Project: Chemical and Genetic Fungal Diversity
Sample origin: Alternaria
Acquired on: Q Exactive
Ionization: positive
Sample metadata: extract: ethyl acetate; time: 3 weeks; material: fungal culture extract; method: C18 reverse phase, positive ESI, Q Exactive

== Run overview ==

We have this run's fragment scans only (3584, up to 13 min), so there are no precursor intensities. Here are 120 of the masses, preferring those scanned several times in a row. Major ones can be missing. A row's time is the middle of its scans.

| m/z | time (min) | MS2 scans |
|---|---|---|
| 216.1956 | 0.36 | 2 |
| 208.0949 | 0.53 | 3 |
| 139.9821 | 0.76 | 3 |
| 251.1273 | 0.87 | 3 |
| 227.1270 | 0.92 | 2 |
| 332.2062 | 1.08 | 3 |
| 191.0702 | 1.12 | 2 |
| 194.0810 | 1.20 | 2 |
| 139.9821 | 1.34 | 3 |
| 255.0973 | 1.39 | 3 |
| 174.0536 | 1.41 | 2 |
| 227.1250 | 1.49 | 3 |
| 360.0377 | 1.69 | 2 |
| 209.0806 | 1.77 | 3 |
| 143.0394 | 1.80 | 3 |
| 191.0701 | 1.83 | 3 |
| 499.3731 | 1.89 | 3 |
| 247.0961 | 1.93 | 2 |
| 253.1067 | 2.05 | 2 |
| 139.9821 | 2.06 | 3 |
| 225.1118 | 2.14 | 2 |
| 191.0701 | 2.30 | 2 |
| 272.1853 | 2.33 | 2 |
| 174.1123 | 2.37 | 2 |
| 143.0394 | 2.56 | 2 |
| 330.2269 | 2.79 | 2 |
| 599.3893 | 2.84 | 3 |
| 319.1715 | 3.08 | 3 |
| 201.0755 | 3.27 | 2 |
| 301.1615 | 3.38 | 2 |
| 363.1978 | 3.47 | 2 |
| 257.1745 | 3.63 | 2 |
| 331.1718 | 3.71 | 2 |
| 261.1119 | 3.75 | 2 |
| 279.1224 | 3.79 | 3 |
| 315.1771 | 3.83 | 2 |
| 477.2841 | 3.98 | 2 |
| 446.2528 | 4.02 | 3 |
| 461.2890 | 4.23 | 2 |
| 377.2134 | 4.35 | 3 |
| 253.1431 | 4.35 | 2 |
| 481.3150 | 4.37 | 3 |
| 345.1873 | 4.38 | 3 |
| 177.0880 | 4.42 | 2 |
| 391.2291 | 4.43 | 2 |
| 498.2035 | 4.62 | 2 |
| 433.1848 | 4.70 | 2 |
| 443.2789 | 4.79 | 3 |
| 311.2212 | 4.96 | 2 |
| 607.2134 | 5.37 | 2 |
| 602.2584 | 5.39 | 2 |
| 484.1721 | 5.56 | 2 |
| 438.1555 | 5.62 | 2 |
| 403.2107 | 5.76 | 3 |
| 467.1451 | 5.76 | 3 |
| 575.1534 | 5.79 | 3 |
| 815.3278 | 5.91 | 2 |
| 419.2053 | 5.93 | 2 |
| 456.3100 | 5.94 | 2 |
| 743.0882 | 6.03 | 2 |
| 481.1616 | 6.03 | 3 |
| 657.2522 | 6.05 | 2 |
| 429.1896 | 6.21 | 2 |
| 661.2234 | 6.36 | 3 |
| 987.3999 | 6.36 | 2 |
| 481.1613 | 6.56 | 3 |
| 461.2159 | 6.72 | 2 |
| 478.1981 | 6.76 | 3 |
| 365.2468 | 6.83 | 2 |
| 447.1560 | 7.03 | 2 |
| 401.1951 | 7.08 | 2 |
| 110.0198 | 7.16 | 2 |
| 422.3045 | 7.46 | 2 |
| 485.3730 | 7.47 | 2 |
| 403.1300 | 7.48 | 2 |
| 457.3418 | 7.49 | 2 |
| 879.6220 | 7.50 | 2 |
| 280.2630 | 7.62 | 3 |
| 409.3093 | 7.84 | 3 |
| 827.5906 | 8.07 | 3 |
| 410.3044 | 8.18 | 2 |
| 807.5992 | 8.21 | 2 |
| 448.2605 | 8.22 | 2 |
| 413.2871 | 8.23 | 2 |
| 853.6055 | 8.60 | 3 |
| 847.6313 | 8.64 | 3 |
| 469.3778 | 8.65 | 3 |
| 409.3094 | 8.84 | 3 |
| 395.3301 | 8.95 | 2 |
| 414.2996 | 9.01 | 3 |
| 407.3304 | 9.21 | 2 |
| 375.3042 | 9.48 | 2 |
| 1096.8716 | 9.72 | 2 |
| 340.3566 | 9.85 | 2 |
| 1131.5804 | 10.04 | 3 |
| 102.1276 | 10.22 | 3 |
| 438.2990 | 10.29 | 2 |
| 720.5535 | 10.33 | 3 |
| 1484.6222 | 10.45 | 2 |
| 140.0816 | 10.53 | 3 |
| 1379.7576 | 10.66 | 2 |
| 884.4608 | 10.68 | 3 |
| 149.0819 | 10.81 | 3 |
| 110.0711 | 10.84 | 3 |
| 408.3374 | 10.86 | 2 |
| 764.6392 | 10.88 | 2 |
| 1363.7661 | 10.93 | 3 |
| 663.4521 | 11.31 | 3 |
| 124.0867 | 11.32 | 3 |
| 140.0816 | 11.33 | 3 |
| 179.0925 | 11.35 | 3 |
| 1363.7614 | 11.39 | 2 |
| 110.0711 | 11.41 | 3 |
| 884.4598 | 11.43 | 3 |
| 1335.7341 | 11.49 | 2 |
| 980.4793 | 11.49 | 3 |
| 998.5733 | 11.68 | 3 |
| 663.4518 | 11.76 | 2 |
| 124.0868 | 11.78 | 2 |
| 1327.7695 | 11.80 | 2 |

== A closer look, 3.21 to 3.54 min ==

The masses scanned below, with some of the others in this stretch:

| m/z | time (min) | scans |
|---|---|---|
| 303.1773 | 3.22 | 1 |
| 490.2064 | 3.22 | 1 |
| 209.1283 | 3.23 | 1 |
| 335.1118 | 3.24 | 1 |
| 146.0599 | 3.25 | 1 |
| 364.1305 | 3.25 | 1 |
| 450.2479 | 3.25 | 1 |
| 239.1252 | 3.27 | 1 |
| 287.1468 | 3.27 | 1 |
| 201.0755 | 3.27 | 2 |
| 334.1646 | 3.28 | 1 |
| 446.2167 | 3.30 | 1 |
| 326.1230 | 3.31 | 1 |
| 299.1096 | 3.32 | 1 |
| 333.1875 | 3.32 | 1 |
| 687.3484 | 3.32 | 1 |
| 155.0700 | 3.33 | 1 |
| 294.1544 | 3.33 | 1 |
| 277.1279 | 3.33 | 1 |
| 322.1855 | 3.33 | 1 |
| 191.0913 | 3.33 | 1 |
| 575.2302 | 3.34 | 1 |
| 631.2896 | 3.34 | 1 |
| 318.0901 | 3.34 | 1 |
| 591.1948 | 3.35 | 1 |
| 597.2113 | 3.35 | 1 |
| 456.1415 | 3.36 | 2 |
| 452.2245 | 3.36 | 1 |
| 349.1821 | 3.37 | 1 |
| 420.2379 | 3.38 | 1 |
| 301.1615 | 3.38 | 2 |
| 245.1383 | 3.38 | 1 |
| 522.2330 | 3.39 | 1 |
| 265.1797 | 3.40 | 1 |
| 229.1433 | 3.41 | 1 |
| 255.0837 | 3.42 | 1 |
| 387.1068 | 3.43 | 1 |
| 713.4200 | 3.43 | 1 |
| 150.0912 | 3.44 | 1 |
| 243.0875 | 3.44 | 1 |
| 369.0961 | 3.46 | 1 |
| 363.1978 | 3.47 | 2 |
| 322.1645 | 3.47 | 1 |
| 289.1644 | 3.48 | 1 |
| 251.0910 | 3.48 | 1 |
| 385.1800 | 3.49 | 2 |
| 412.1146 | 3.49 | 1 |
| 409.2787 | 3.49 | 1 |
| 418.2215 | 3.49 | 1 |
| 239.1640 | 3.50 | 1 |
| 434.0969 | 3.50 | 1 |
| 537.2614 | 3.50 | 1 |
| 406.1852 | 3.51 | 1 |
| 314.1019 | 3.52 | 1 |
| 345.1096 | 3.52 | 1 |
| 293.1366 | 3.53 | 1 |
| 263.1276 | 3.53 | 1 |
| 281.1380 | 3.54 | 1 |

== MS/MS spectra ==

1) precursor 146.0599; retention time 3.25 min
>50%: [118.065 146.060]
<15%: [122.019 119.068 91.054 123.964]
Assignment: Ion formula C9H8NO+; adduct and structure open. This scan alone may not settle the call.
Peak assignments: m/z 91.054 C7H7+ (C2HNO lost); m/z 118.065 C8H8N+ (CO lost); m/z 146.060 precursor

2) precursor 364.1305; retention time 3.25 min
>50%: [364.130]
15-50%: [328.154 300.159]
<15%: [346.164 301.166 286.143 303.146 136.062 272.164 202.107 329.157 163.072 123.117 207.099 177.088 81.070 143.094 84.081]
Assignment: Losses from the precursor: HCl to 328.154. By mass alone: 136.062 C5H6N5+, 123.117 C9H15+, 84.081 C5H10N+, 81.070 C6H9+. Formula: undetermined. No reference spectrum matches.

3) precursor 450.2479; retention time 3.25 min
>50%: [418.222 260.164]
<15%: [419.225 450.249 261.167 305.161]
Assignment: Tentative composition C24H36NO7+.
Peak assignments: m/z 260.164 C16H22NO2+; m/z 418.222 C23H32NO6+ (CH4O lost); m/z 450.249 precursor

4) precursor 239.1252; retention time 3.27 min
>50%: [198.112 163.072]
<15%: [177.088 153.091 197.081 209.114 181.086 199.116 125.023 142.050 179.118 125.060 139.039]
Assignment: Ion formula C11H20NaO4+; adduct and structure open. This ion alone may not settle the call.
Peak assignments: m/z 153.091 C9H13O2+; m/z 163.072 C8H12NaO2+ (C3H8O2 lost); m/z 177.088 C9H14NaO2+ (C2H6O2 lost); m/z 209.114 C10H18NaO3+ (CH2O lost)

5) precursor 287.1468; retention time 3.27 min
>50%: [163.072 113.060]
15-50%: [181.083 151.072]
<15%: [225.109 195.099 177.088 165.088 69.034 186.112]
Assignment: Tentative composition C14H23O6+. This ion alone may not settle the call. Much of the strong signal is not assigned to this ion.

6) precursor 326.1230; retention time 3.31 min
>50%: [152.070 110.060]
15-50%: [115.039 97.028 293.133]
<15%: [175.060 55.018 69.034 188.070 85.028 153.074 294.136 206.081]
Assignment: Ion C15H20NO7+, likely [M+H]+ of C15H19NO7; structure open.
Peak assignments: m/z 55.018 C3H3O+; m/z 69.034 C4H5O+; m/z 85.028 C4H5O2+; m/z 97.028 C5H5O2+; m/z 110.060 C6H8NO+; m/z 115.039 C5H7O3+; m/z 152.070 C8H10NO2+; m/z 175.060 C7H11O5+; m/z 188.070 C11H10NO2+

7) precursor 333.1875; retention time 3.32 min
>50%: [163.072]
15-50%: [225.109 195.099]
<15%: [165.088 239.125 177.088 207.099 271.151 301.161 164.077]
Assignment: Ion C12H25N6O5+, likely [M+H]+ of C12H24N6O5; structure open.
Ranked candidates for C12H24N6O5 [M+H]+: COCN(COC)c1nc(NCO)nc(N(COC)COC)n1 (0.47); COCNc1nc(N(CO)COC)nc(N(COC)COC)n1 (0.30); none of these (0.23)
Peak assignments: m/z 163.072 C6H7N6+; m/z 165.088 C6H9N6+; m/z 177.088 C7H9N6+; m/z 239.125 C9H15N6O2+

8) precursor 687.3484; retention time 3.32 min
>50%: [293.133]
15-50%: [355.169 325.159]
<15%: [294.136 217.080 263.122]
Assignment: Appears at about the same time as scan 7, and the two masses fit one molecule, C12H24N6O5, as [M+H]+ there and [2M+Na]+ here. That would make the ion C24H48N12NaO10+.
Peak assignments: m/z 217.080 C7H10N6NaO+

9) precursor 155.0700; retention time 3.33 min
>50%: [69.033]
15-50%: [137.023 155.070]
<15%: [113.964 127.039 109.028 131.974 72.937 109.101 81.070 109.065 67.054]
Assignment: Ion formula C8H11O3+; adduct and structure open. May be an in-source fragment.
Peak assignments: m/z 69.033 C4H5O+ (C4H6O2 lost); m/z 109.028 C6H5O2+ (C2H6O lost); m/z 127.039 C6H7O3+ (C2H4 lost); m/z 155.070 precursor

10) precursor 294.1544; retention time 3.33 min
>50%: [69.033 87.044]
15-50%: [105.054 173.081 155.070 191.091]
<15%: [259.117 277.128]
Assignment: Likely 3R-[3R-(3R-Hydroxybutyryloxy)-butyryloxy)buteric acid, CC(O)CC(=O)OC(C)CC(=O)OC(C)CC(=O)O (C12H20O7, [M+NH4]+).
Ranked candidates for C12H20O7 [M+NH4]+: 3R-[3R-(3R-Hydroxybutyryloxy)-butyryloxy)buteric acid, CC(O)CC(=O)OC(C)CC(=O)OC(C)CC(=O)O (0.71); 2-[3-(4-hydroxybutanoyloxy)butanoyloxy]butanoic acid, CCC(OC(=O)CC(C)OC(=O)CCCO)C(=O)O (0.04); none of these (0.25)
Peak assignments: m/z 69.033 C4H5O+; m/z 87.044 C4H7O2+; m/z 105.054 C4H9O3+; m/z 155.070 C8H11O3+; m/z 173.081 C8H13O4+; m/z 191.091 C8H15O5+; m/z 259.117 C12H19O6+ (H2O + NH3 lost)

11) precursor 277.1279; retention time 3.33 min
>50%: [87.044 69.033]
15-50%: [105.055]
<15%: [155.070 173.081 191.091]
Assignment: Elutes with scan 10, and the two masses fit one molecule, C12H20O7, as [M+NH4]+ there and [M+H]+ here. Likely 3R-[3R-(3R-Hydroxybutyryloxy)-butyryloxy)buteric acid, CC(O)CC(=O)OC(C)CC(=O)OC(C)CC(=O)O (C12H20O7, [M+H]+).
Ranked candidates for C12H20O7 [M+H]+: 3R-[3R-(3R-Hydroxybutyryloxy)-butyryloxy)buteric acid, CC(O)CC(=O)OC(C)CC(=O)OC(C)CC(=O)O (0.76); none of these (0.24)
Peak assignments: m/z 69.033 C4H5O+; m/z 87.044 C4H7O2+; m/z 105.055 C4H9O3+; m/z 155.070 C8H11O3+; m/z 173.081 C8H13O4+; m/z 191.091 C8H15O5+ (C4H6O2 lost)

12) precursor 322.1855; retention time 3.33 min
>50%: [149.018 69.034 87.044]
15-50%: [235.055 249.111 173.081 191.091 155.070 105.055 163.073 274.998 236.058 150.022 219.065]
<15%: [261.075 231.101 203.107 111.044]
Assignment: Tentative composition C14H28NO7+. This ion alone may not settle the call.

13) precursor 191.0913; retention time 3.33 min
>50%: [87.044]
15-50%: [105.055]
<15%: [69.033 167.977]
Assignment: Ion C8H15O5+, likely [M+H]+ of C8H14O5; structure open.
Ranked candidates for C8H14O5 [M+H]+: CC(O)CC(=O)OC(C)CC(=O)O (0.26); none of these (0.74)
Peak assignments: m/z 69.033 C4H5O+; m/z 87.044 C4H7O2+; m/z 105.055 C4H9O3+ (C4H6O2 lost)

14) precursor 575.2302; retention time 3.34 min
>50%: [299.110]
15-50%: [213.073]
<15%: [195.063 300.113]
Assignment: Appears at about the same time as scan 10, and the two masses fit one molecule, C12H20O7, as [M+NH4]+ there and [2M+Na]+ here. That would make the ion C24H40NaO14+.
Peak assignments: m/z 195.063 C8H12NaO4+; m/z 213.073 C8H14NaO5+; m/z 299.110 C12H20NaO7+

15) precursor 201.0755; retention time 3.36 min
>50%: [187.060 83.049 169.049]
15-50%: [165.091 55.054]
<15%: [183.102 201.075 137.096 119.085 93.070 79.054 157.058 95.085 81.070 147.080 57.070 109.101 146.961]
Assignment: Ion C9H13O5+, likely [M+H]+ of C9H12O5; structure open.
Peak assignments: m/z 55.054 C4H7+; m/z 57.070 C4H9+; m/z 79.054 C6H7+; m/z 81.070 C6H9+; m/z 83.049 C5H7O+; m/z 93.070 C7H9+; m/z 95.085 C7H11+; m/z 169.049 C8H9O4+ (CH4O lost); m/z 187.060 C8H11O5+ (CH2 lost); m/z 201.075 precursor

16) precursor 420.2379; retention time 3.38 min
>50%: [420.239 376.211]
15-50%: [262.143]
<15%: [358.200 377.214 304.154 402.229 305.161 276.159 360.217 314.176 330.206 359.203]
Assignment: Level 4: C23H33NO6 | [M+H]+.
Peak assignments: m/z 262.143 C15H20NO3+; m/z 276.159 C16H22NO3+; m/z 304.154 C17H22NO4+; m/z 314.176 C19H24NO3+; m/z 358.200 C21H28NO4+ (C2H6O2 lost); m/z 360.217 C21H30NO4+ (C2H4O2 lost); m/z 376.211 C21H30NO5+ (C2H4O lost); m/z 420.239 precursor

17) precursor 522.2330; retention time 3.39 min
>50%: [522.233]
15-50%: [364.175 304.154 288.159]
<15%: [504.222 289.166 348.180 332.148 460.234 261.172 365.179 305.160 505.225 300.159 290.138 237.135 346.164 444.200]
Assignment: Losses from the precursor: H2O to 504.222. Candidate ion formulas, none certain: C26H36NO10+ 0.90. If C26H36NO10+: assigned product ions: 504.222 C26H34NO9+, 460.234 C25H34NO7+, 444.200 C24H30NO7+, 364.175 C19H26NO6+, 348.180 C19H26NO5+, 346.164 C19H24NO5+, 332.148 C18H22NO5+, 305.160 C14H25O7+, 304.154 C17H22NO4+, 300.159 C18H22NO3+, 290.138 C16H20NO4+, 288.159 C17H22NO3+. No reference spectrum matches.

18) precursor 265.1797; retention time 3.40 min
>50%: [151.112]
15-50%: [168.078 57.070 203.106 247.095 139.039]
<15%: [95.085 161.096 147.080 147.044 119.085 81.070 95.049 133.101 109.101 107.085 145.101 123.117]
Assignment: Ion formula C16H25O3+; adduct and structure open.
Peak assignments: m/z 57.070 C4H9+; m/z 81.070 C6H9+; m/z 95.049 C6H7O+; m/z 95.085 C7H11+; m/z 107.085 C8H11+; m/z 109.101 C8H13+; m/z 119.085 C9H11+; m/z 123.117 C9H15+; m/z 133.101 C10H13+; m/z 139.039 C7H7O3+; m/z 145.101 C11H13+; m/z 147.080 C10H11O+; m/z 151.112 C10H15O+; m/z 161.096 C11H13O+; m/z 168.078 C9H12O3+•; m/z 203.106 C13H15O2+

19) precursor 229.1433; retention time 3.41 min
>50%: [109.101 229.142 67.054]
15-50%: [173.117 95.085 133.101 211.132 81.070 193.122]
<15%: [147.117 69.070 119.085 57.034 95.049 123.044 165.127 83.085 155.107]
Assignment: Ion C12H21O4+, likely [M+H]+ of C12H20O4; structure open.
Peak assignments: m/z 57.034 C3H5O+; m/z 67.054 C5H7+; m/z 69.070 C5H9+; m/z 81.070 C6H9+; m/z 83.085 C6H11+; m/z 95.049 C6H7O+; m/z 95.085 C7H11+; m/z 109.101 C8H13+; m/z 119.085 C9H11+; m/z 123.044 C7H7O2+; m/z 133.101 C10H13+; m/z 147.117 C11H15+; m/z 155.107 C9H15O2+ (C3H6O2 lost); m/z 165.127 C11H17O+ (CH2O2 + H2O lost); m/z 173.117 C9H17O3+ (C3H4O lost); m/z 193.122 C12H17O2+ (2 H2O lost); m/z 211.132 C12H19O3+ (H2O lost); m/z 229.142 precursor

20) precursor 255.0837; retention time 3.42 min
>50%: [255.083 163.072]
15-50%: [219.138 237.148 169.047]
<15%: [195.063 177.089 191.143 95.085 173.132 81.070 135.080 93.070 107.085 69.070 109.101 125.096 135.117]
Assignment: Tentative composition C10H16NaO6+. This ion alone may not settle the call.
Peak assignments: m/z 69.070 C5H9+; m/z 81.070 C6H9+; m/z 93.070 C7H9+; m/z 95.085 C7H11+; m/z 107.085 C8H11+; m/z 109.101 C8H13+; m/z 125.096 C8H13O+; m/z 135.080 C9H11O+; m/z 163.072 C8H12NaO2+ (C2H4O4 lost); m/z 169.047 C6H10NaO4+ (C4H6O2 lost); m/z 177.089 C9H14NaO2+ (CH2O4 lost); m/z 195.063 C8H12NaO4+ (C2H4O2 lost); m/z 255.083 precursor

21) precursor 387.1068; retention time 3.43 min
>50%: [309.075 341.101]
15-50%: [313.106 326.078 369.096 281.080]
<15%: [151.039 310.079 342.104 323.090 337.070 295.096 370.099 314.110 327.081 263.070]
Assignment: Ion C20H19O8+, likely [M+H]+ of C20H18O8; structure open.
Peak assignments: m/z 151.039 C8H7O3+; m/z 281.080 C17H13O4+; m/z 295.096 C18H15O4+ (C2H4O4 lost); m/z 309.075 C18H13O5+ (C2H6O3 lost); m/z 313.106 C18H17O5+ (C2H2O3 lost); m/z 323.090 C19H15O5+ (CH2O2 + H2O lost); m/z 326.078 C18H14O6+•; m/z 337.070 C19H13O6+; m/z 341.101 C19H17O6+ (CH2O2 lost); m/z 369.096 C20H17O7+ (H2O lost)

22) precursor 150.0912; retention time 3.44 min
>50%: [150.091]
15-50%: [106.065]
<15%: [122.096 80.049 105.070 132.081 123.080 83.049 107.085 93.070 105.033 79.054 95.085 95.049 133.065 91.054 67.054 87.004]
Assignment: Ion formula C9H12NO+; adduct and structure open.
Peak assignments: m/z 67.054 C5H7+ (C4H5NO lost); m/z 79.054 C6H7+ (C3H5NO lost); m/z 80.049 C5H6N+ (C4H6O lost); m/z 83.049 C5H7O+ (C4H5N lost); m/z 91.054 C7H7+ (C2H5NO lost); m/z 93.070 C7H9+ (C2H3NO lost); m/z 95.049 C6H7O+ (C3H5N lost); m/z 95.085 C7H11+ (C2HNO lost); m/z 105.033 C7H5O+ (C2H7N lost); m/z 105.070 C8H9+ (CH3NO lost); m/z 106.065 C7H8N+ (C2H4O lost); m/z 107.085 C8H11+ (HNCO lost); m/z 122.096 C8H12N+ (CO lost); m/z 123.080 C8H11O+ (HCN lost); m/z 132.081 C9H10N+ (H2O lost); m/z 133.065 C9H9O+ (NH3 lost); m/z 150.091 precursor

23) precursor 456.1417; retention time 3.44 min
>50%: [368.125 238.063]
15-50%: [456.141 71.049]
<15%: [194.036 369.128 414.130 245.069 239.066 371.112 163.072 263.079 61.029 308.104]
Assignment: Losses from the precursor: C2H2O to 414.130. By mass alone: 71.049 C4H7O+. Formula: undetermined. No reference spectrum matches.

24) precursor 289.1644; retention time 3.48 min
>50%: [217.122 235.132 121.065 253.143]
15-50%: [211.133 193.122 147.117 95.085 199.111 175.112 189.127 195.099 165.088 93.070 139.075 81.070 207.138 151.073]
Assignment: Ion C14H25O6+, likely [M+H]+ of C14H24O6; structure open.
Ranked candidates for C14H24O6 [M+H]+: 3,10-dihydroxy-4,9-dimethyldodec-6-enedioic acid, CC(CC=CCC(C)C(O)CC(=O)O)C(O)CC(=O)O (0.32); none of these (0.68)
Peak assignments: m/z 81.070 C6H9+; m/z 93.070 C7H9+; m/z 95.085 C7H11+; m/z 121.065 C8H9O+; m/z 139.075 C8H11O2+; m/z 147.117 C11H15+; m/z 175.112 C12H15O+; m/z 189.127 C13H17O+; m/z 193.122 C12H17O2+; m/z 199.111 C14H15O+; m/z 207.138 C13H19O2+; m/z 211.133 C12H19O3+ (C2H6O3 lost); m/z 217.122 C14H17O2+; m/z 235.132 C14H19O3+ (3 H2O lost); m/z 253.143 C14H21O4+ (2 H2O lost)

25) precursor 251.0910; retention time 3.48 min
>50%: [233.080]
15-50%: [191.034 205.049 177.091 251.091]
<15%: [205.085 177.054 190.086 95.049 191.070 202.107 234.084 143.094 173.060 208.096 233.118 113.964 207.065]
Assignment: Ion C13H15O5+, likely [M+H]+ of C13H14O5; structure open.
Ranked candidates for C13H14O5 [M+H]+: Citrinin, CC1=C2C(=COC(C)C2C)C(=O)C(C(=O)O)=C1O (0.29); COc1cc(O)c2c(=O)oc(CC(C)O)cc2c1 (0.22); none of these (0.49)
Peak assignments: m/z 95.049 C6H7O+; m/z 173.060 C11H9O2+ (C2H6O3 lost); m/z 177.054 C10H9O3+ (C3H6O2 lost); m/z 177.091 C11H13O2+ (C2H2O3 lost); m/z 191.034 C10H7O4+ (C3H8O lost); m/z 191.070 C11H11O3+ (C2H4O2 lost); m/z 205.049 C11H9O4+ (C2H6O lost); m/z 205.085 C12H13O3+ (CH2O2 lost); m/z 233.080 C13H13O4+ (H2O lost); m/z 251.091 precursor

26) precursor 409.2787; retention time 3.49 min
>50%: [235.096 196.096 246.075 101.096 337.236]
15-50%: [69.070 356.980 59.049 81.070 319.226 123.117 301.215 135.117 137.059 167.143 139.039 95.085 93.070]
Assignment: By mass alone: 139.039 C7H7O3+, 135.117 C10H15+, 123.117 C9H15+, 101.096 C6H13O+, 95.085 C7H11+, 93.070 C7H9+, 81.070 C6H9+, 69.070 C5H9+, 59.049 C3H7O+. Formula: undetermined. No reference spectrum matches.

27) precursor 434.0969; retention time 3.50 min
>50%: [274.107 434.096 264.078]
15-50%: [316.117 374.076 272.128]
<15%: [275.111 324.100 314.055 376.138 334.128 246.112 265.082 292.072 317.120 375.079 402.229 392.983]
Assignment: Tentative composition C19H20ClF3NO5+.
Peak assignments: m/z 246.112 C14H16NO3+; m/z 292.072 C15H15ClNO3+; m/z 316.117 C17H18NO5+; m/z 374.076 C17H16ClF3NO3+ (C2H4O2 lost); m/z 434.096 precursor

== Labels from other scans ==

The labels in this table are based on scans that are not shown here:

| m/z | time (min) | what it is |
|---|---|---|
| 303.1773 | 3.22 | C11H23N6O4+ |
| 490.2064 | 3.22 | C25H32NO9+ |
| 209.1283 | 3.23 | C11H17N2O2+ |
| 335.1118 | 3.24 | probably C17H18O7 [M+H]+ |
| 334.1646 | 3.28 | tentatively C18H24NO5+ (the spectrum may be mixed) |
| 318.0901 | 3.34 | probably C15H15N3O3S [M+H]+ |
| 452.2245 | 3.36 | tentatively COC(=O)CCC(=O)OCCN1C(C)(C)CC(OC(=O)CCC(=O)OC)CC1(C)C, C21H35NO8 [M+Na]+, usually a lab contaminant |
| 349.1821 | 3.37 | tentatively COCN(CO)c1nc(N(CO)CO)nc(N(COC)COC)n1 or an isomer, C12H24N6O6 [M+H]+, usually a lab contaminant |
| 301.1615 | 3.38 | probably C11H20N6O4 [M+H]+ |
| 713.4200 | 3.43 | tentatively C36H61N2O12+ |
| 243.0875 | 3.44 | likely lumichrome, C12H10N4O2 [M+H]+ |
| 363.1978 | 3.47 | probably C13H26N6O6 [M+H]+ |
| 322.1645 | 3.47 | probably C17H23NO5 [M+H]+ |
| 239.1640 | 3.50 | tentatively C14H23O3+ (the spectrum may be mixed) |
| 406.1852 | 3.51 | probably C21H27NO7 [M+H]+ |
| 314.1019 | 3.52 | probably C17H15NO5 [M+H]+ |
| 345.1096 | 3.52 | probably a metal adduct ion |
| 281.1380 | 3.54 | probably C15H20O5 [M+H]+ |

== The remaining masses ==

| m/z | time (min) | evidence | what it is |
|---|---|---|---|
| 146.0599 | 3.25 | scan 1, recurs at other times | probably C9H8NO+ (perhaps background, or a peak's tail) |
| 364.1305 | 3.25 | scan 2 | unassigned |
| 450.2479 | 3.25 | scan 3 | tentatively C24H36NO7+ |
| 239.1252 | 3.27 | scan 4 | probably C11H20NaO4+ |
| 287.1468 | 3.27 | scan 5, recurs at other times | tentatively C14H23O6+ (the spectrum may be mixed) (perhaps background, or a peak's tail) |
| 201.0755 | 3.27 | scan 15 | probably C9H12O5 [M+H]+ |
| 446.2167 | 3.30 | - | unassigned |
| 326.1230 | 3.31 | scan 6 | probably C15H19NO7 [M+H]+ |
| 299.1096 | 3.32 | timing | probably [M+Na]+ of the molecule that gives 277.1279 (C12H20O7) |
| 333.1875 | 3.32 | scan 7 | probably C12H24N6O5 [M+H]+ |
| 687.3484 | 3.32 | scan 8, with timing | probably [2M+Na]+ of the molecule that gives 333.1875 (C12H24N6O5) |
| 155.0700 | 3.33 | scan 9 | C8H11O3+ |
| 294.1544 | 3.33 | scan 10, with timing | probably [M+NH4]+ of the molecule that gives 277.1279 (C12H20O7) |
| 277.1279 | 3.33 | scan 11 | likely 3R-[3R-(3R-Hydroxybutyryloxy)-butyryloxy)buteric acid, C12H20O7 [M+H]+ |
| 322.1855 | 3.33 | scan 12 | tentatively C14H28NO7+ |
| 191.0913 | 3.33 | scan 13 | probably C8H14O5 [M+H]+ |
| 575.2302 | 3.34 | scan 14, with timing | probably [2M+Na]+ of the molecule that gives 277.1279 (C12H20O7) |
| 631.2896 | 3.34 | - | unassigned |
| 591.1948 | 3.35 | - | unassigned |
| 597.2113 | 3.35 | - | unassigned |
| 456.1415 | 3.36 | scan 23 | unassigned |
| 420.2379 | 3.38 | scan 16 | probably C23H33NO6 [M+H]+ |
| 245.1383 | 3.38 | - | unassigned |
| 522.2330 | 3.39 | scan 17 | unassigned |
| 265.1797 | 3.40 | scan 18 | C16H25O3+ |
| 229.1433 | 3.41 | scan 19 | probably C12H20O4 [M+H]+ |
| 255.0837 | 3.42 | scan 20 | tentatively C10H16NaO6+ |
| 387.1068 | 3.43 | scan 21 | probably C20H18O8 [M+H]+ |
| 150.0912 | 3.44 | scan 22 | C9H12NO+ |
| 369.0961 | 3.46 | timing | probably [M+H-H2O]+ of the molecule that gives 387.1068 (C20H18O8) |
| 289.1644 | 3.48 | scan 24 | probably C14H24O6 [M+H]+ |
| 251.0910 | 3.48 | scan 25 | probably C13H14O5 [M+H]+ |
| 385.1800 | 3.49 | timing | probably [M+Na]+ of the molecule that gives 363.1978 (C13H26N6O6) |
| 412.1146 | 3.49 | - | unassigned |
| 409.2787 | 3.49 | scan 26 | unassigned |
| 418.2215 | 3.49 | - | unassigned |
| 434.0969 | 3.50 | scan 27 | tentatively C19H20ClF3NO5+ |
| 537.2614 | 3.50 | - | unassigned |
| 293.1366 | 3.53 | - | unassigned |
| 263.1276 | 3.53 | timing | probably [M+H-H2O]+ of the molecule that gives 281.1380 (C15H20O5) |

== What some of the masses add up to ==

- At 3.32 min, 2 masses probably come from one molecule, C12H24N6O5: 333.1875 [M+H]+ and 687.3484 [2M+Na]+.
- At 3.33 min, 4 masses probably come from one molecule, likely 3R-[3R-(3R-Hydroxybutyryloxy)-butyryloxy)buteric acid (C12H20O7): 277.1279 [M+H]+, 299.1096 [M+Na]+, 294.1544 [M+NH4]+ and 575.2302 [2M+Na]+.
- At 3.43 min, 2 masses probably come from one molecule, C20H18O8: 387.1068 [M+H]+ and 369.0961 [M+H-H2O]+.
- At 3.47 min, 2 masses probably come from one molecule, C13H26N6O6: 363.1978 [M+H]+ and 385.1800 [M+Na]+.
- At 3.54 min, 2 masses probably come from one molecule, C15H20O5: 281.1380 [M+H]+ and 263.1276 [M+H-H2O]+.